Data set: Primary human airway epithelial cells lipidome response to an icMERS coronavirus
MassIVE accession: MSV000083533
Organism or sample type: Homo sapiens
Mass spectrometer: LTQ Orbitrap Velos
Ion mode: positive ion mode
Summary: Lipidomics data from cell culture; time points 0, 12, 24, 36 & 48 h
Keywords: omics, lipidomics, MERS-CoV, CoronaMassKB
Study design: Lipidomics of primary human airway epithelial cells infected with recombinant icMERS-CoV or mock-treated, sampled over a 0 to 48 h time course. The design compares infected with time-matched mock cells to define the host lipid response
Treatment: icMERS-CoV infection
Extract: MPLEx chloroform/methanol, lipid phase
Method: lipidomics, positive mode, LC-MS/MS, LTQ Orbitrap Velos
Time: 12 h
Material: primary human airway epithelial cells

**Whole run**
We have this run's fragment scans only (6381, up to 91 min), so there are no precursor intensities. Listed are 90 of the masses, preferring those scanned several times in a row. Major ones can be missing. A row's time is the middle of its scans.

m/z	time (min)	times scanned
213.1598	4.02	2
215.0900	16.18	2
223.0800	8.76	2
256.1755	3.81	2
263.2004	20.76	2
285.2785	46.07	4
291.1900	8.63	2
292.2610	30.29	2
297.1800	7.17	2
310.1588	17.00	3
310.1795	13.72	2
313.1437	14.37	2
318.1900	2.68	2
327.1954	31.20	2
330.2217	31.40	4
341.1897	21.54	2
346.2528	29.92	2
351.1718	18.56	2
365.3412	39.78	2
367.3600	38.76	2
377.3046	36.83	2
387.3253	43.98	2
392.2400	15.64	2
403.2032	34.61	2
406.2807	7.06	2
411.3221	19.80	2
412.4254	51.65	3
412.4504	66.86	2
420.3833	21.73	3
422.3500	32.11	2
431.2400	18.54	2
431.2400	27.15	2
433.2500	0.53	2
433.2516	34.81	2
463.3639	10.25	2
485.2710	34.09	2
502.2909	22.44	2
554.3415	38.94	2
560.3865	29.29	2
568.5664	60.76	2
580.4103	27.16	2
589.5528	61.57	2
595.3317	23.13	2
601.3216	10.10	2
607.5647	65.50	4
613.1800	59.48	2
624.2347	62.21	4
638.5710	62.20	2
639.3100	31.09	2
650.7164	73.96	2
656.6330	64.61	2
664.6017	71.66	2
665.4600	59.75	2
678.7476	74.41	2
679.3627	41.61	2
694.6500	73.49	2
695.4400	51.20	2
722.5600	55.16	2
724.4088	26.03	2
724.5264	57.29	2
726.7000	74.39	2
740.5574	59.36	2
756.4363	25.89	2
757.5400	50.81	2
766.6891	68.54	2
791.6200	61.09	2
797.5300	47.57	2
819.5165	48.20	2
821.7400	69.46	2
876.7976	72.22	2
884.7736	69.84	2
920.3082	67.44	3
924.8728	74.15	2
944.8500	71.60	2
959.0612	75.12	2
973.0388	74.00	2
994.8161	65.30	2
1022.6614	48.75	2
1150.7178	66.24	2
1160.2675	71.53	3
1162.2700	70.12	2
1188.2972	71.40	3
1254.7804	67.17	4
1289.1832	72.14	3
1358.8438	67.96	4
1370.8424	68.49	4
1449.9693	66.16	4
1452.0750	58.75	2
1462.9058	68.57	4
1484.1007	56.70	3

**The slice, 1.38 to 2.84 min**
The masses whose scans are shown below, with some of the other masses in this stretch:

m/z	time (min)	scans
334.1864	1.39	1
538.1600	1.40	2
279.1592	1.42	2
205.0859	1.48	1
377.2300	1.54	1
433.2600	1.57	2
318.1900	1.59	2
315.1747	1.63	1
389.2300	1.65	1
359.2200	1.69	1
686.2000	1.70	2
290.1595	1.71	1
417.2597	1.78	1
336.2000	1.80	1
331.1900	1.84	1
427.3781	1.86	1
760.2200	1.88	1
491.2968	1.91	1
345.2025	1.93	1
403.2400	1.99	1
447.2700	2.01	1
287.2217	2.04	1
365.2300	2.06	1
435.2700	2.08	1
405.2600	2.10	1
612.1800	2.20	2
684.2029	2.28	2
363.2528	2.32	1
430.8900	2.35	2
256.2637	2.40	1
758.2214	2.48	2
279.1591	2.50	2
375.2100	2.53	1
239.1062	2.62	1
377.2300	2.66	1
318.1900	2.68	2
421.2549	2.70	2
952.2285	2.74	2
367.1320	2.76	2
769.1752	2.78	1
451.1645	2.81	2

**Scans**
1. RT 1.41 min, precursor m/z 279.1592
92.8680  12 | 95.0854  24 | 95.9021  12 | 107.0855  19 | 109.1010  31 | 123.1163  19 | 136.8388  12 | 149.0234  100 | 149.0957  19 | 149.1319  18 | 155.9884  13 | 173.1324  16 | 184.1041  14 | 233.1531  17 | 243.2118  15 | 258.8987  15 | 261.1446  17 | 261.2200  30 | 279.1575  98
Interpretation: Likely formula C16H22O4 ([M+H]+, ion C16H23O4+). (p = 0.84). Likely class: Benzene and substituted derivatives.
Assigned peaks: m/z 95.0854 C7H11+; m/z 107.0855 C8H11+; m/z 109.1010 C8H13+; m/z 123.1163 C9H15+; m/z 149.0234 C8H5O3+; m/z 149.0957 C10H13O+; m/z 149.1319 C11H17+; m/z 173.1324 C13H17+; m/z 233.1531 C15H21O2+; m/z 279.1575 precursor

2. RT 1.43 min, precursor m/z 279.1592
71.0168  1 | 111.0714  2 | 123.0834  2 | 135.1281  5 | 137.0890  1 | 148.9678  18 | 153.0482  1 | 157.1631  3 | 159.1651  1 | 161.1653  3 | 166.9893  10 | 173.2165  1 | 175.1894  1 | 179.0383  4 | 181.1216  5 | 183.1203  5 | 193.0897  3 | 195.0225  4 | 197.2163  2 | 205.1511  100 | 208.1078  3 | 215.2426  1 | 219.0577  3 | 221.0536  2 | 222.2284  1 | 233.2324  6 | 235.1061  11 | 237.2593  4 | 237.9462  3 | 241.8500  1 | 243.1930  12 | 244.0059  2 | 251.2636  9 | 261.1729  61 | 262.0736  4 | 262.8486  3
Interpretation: Ion formula C16H23O4+; adduct and structure open. A better scan would help confirm this. Much of the strong signal is not assigned to this ion.

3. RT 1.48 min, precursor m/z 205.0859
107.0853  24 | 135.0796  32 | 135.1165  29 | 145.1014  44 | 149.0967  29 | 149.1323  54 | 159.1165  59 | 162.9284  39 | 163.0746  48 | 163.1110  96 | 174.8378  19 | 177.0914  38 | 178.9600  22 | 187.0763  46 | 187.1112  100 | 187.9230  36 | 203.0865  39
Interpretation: Best ion formula, uncertain: C12H13O3+. This spectrum alone may not be enough to confirm it.

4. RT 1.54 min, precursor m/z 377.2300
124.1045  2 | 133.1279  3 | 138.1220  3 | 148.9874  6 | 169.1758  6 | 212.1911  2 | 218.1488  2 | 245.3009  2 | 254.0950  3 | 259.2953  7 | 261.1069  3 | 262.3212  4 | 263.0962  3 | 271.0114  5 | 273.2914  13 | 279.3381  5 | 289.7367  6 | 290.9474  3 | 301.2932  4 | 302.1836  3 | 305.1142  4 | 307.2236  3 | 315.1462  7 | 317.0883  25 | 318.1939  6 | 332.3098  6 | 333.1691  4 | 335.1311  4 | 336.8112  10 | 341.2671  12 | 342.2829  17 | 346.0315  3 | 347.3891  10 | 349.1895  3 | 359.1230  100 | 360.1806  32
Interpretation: Best ion formula, uncertain: C20H34NaO5+. A better scan would help confirm this. Much of the strong signal is not assigned to this ion.

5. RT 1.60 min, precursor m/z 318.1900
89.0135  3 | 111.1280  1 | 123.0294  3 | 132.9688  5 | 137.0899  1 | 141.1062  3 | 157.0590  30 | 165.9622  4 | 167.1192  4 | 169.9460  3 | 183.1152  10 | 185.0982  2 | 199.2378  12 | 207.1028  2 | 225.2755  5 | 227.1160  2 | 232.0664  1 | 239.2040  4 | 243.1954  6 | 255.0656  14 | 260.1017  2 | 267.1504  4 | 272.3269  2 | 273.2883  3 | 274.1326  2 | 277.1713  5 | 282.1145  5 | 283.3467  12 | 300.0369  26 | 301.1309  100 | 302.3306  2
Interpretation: Ion formula C15H28NO6+; adduct and structure open. A better scan would help confirm this. Much of the strong signal is not assigned to this ion.

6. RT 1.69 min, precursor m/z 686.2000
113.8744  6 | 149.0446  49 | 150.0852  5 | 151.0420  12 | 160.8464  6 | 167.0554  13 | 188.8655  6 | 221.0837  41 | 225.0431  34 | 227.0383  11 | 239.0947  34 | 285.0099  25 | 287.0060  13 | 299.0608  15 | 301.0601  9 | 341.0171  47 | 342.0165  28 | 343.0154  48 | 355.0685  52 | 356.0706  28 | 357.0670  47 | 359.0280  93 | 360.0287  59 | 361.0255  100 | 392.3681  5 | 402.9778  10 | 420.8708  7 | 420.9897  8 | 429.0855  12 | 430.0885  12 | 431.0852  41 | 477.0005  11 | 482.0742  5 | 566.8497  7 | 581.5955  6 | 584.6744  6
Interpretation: Likely siloxane background ion. (p = 0.95)

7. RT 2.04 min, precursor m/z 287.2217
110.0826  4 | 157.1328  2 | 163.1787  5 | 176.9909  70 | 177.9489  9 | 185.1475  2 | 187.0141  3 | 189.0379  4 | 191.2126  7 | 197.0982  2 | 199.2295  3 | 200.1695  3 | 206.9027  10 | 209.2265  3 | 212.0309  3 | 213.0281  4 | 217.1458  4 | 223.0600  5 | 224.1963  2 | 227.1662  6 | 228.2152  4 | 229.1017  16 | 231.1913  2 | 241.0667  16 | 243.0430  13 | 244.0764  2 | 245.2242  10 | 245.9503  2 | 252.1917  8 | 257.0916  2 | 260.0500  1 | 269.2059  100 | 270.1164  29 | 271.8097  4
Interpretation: Best ion formula, uncertain: C16H31O4+. Much of the strong signal is not assigned to this ion.

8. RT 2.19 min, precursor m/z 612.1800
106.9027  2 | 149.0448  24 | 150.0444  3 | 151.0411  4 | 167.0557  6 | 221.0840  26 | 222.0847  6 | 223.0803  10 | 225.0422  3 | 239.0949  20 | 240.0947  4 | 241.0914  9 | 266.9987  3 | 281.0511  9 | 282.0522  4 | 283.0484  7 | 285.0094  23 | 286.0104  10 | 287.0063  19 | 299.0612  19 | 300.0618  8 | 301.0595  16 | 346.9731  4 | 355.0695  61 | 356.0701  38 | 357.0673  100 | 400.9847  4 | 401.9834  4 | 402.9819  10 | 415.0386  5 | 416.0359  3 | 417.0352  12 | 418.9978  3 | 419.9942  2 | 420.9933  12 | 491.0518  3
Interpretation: Likely siloxane background ion. A better scan would help confirm this. (p = 0.87)

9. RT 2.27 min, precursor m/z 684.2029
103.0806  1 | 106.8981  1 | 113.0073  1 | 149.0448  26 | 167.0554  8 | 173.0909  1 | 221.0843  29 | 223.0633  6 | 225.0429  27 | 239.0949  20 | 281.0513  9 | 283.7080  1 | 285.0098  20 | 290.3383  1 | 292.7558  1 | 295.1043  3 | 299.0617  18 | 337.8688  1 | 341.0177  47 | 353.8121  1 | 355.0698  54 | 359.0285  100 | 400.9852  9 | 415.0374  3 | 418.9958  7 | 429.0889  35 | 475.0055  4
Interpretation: Likely siloxane background ion. (p = 0.95)

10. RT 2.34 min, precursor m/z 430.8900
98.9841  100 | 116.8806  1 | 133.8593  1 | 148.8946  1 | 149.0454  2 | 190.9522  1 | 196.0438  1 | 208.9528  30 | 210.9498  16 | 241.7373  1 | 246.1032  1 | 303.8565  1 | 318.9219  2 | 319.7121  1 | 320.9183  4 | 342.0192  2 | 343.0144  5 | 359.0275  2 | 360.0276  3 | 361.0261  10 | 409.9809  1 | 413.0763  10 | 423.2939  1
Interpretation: Likely inorganic or metal-containing ion. (p = 0.80)

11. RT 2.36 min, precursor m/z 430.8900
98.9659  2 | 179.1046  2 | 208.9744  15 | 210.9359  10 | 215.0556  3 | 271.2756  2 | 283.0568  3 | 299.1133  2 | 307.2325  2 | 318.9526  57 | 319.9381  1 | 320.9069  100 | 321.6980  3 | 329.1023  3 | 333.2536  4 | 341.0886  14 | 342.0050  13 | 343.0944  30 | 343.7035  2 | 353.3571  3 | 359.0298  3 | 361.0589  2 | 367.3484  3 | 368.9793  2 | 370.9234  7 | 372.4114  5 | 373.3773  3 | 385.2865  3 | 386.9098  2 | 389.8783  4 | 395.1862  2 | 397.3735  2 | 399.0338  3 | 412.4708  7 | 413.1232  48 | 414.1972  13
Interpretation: Likely inorganic or metal-containing ion. A better scan would help confirm this. (p = 0.72)

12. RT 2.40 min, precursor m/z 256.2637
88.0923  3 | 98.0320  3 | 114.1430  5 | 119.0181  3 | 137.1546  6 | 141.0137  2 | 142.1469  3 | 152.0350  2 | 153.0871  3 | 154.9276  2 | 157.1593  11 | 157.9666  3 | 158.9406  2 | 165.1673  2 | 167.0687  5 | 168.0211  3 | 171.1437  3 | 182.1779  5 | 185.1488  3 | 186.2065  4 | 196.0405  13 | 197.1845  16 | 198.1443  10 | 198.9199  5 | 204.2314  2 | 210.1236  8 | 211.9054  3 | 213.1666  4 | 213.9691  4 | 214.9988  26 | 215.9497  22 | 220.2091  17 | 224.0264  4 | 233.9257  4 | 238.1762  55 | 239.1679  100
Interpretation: Best ion formula, uncertain: C16H34NO+. Much of the strong signal is not assigned to this ion.

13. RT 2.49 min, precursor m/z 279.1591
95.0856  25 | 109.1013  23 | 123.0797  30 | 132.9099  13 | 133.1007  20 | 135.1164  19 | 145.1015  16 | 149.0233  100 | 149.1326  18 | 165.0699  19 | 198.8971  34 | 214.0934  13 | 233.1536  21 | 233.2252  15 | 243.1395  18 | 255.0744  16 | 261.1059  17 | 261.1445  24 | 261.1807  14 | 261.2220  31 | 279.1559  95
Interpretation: Likely formula C16H22O4 ([M+H]+, ion C16H23O4+). (p = 0.86). Likely class: Benzene and substituted derivatives.
Candidates for C16H22O4 [M+H]+, with the chance of each: 13% Dibutyl phthalate, CCCCOC(=O)c1ccccc1C(=O)OCCCC; 3% Octyl hydrogen phthalate, CCCCCCCCOC(=O)c1ccccc1C(=O)O; 84% none of these
Assigned peaks: m/z 95.0856 C7H11+; m/z 109.1013 C8H13+; m/z 123.0797 C8H11O+; m/z 133.1007 C10H13+; m/z 135.1164 C10H15+; m/z 145.1015 C11H13+; m/z 149.0233 C8H5O3+; m/z 149.1326 C11H17+; m/z 165.0699 C13H9+; m/z 233.1536 C15H21O2+; m/z 279.1559 precursor

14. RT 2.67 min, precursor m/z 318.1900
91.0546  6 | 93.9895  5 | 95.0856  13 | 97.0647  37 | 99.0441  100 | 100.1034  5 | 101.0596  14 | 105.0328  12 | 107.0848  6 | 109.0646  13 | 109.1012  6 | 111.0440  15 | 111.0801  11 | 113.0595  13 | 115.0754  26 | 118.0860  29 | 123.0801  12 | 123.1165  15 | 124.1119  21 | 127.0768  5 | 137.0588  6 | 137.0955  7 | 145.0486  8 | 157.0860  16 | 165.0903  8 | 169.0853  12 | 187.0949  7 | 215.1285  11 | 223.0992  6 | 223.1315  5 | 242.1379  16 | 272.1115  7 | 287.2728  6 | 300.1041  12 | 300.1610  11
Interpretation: Best ion formula, uncertain: C15H28NO6+. (p = 0.74).
Assigned peaks: m/z 91.0546 C7H7+; m/z 95.0856 C7H11+; m/z 97.0647 C6H9O+; m/z 99.0441 C5H7O2+; m/z 101.0596 C5H9O2+; m/z 105.0328 C7H5O+; m/z 107.0848 C8H11+; m/z 109.0646 C7H9O+; m/z 109.1012 C8H13+; m/z 111.0440 C6H7O2+; m/z 111.0801 C7H11O+; m/z 113.0595 C6H9O2+; m/z 115.0754 C6H11O2+; m/z 118.0860 C5H12NO2+; m/z 123.0801 C8H11O+; m/z 123.1165 C9H15+; m/z 124.1119 C8H14N+; m/z 137.0588 C8H9O2+; m/z 137.0955 C9H13O+; m/z 145.0486 C6H9O4+; m/z 157.0860 C8H13O3+; m/z 165.0903 C10H13O2+; m/z 169.0853 C9H13O3+; m/z 215.1285 C11H19O4+; m/z 223.1315 C13H19O3+; m/z 242.1379 C12H20NO4+

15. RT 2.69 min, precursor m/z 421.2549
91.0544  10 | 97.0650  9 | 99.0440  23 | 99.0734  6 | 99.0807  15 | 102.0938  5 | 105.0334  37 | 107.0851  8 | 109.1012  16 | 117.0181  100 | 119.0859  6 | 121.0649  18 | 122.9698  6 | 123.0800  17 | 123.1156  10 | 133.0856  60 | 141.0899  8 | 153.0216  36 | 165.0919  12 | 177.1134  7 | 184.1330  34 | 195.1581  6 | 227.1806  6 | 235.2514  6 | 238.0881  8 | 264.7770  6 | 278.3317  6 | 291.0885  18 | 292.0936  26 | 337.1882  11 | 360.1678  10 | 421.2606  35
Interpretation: Fragments with one fitting formula: 165.0919 C10H13O2+, 119.0859 C9H11+, 109.1012 C8H13+, 107.0851 C8H11+, 99.0807 C6H11O+, 97.0650 C6H9O+, 91.0544 C7H7+. No confident formula. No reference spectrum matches.

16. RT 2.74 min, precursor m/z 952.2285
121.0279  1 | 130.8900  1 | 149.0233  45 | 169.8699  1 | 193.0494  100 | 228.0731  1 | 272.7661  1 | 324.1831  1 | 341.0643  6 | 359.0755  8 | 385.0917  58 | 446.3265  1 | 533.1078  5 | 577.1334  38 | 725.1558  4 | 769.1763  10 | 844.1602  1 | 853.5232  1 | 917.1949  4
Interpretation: Likely formula C48H38O20 ([M+NH4]+, ion C48H42NO20+). (p = 0.76).
Candidates for C48H38O20 [M+NH4]+, with the chance of each: 14% O=C(O)c1ccc(C(=O)OCCOC(=O)c2ccc(C(=O)OCCOC(=O)c3ccc(C(=O)OCCOC(=O)c4ccc(C(=O)OCCOC(=O)c5ccc(C(=O)O)cc5)cc4)cc3)cc2)cc1 (in silico); 5% O=C(O)c1ccccc1C(=O)OCCOC(=O)c1ccccc1C(=O)OCCOC(=O)c1ccccc1C(=O)OCCOC(=O)c1ccccc1C(=O)OCCOC(=O)c1ccccc1C(=O)O (in silico); 81% none of these
Assigned peaks: m/z 149.0233 C8H5O3+; m/z 193.0494 C10H9O4+; m/z 341.0643 C18H13O7+; m/z 359.0755 C18H15O8+; m/z 385.0917 C20H17O8+; m/z 533.1078 C28H21O11+; m/z 577.1334 C30H25O12+; m/z 769.1763 C40H33O16+

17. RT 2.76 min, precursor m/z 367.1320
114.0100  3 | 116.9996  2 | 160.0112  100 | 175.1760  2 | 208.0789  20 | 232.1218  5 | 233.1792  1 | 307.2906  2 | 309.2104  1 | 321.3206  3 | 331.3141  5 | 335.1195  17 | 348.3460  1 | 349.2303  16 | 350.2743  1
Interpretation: Tentatively COC(=O)C(NC(=O)Cc1ccccc1)C1NC(C(=O)O)C(C)(C)S1 (C17H22N2O5S, [M+H]+). A better scan would help confirm this. (p = 0.67).
Candidates for C17H22N2O5S [M+H]+, with the chance of each: 67% COC(=O)C(NC(=O)Cc1ccccc1)C1NC(C(=O)O)C(C)(C)S1; 33% none of these
Assigned peaks: m/z 160.0112 C4H4N2O5+•; m/z 208.0789 C11H14NOS+

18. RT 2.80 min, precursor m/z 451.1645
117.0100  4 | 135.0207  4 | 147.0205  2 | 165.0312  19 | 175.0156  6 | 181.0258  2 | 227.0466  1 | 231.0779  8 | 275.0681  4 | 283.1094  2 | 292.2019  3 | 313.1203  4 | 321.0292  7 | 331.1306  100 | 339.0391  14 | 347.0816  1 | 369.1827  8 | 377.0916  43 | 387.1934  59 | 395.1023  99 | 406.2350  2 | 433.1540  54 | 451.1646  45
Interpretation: Mass differences fit H2O to 433.1540, C4H8 to 395.1023. Candidate ion formulas, none certain: C19H33O8P2+, score 0.48. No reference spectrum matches.

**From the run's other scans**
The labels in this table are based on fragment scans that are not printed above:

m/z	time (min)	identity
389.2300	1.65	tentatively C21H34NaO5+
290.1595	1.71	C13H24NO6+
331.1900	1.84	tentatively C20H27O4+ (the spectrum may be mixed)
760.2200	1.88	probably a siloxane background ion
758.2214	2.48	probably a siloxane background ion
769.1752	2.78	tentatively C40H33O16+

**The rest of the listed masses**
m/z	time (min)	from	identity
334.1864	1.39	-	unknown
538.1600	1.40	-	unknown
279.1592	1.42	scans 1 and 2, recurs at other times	probably C16H22O4 [M+H]+ (perhaps background, or a peak's tail)
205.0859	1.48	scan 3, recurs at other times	tentatively C12H13O3+ (perhaps background, or a peak's tail)
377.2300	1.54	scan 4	tentatively C20H34NaO5+ (the spectrum may be mixed)
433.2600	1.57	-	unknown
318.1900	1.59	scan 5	probably C15H28NO6+ (the spectrum may be mixed)
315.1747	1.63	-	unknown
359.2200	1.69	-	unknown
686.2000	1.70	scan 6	probably a siloxane background ion
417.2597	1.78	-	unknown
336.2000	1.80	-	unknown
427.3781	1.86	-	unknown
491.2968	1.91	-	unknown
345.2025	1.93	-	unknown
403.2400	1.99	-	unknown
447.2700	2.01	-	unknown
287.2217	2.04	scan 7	tentatively C16H31O4+ (the spectrum may be mixed)
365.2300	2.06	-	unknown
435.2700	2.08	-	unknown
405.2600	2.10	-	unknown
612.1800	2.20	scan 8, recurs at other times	probably a siloxane background ion (perhaps background, or a peak's tail)
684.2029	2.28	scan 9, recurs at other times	probably a siloxane background ion (perhaps background, or a peak's tail)
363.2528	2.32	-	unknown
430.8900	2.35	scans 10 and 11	probably an inorganic or metal-containing ion
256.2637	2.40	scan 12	tentatively C16H34NO+ (the spectrum may be mixed)
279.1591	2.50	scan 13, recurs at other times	probably C16H22O4 [M+H]+ (perhaps background, or a peak's tail)
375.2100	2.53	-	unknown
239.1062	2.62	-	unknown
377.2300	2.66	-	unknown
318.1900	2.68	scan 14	tentatively C15H28NO6+
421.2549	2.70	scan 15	unknown
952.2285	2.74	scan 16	probably C48H38O20 [M+NH4]+
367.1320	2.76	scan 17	tentatively COC(=O)C(NC(=O)Cc1ccccc1)C1NC(C(=O)O)C(C)(C)S1, C17H22N2O5S [M+H]+
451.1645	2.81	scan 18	unknown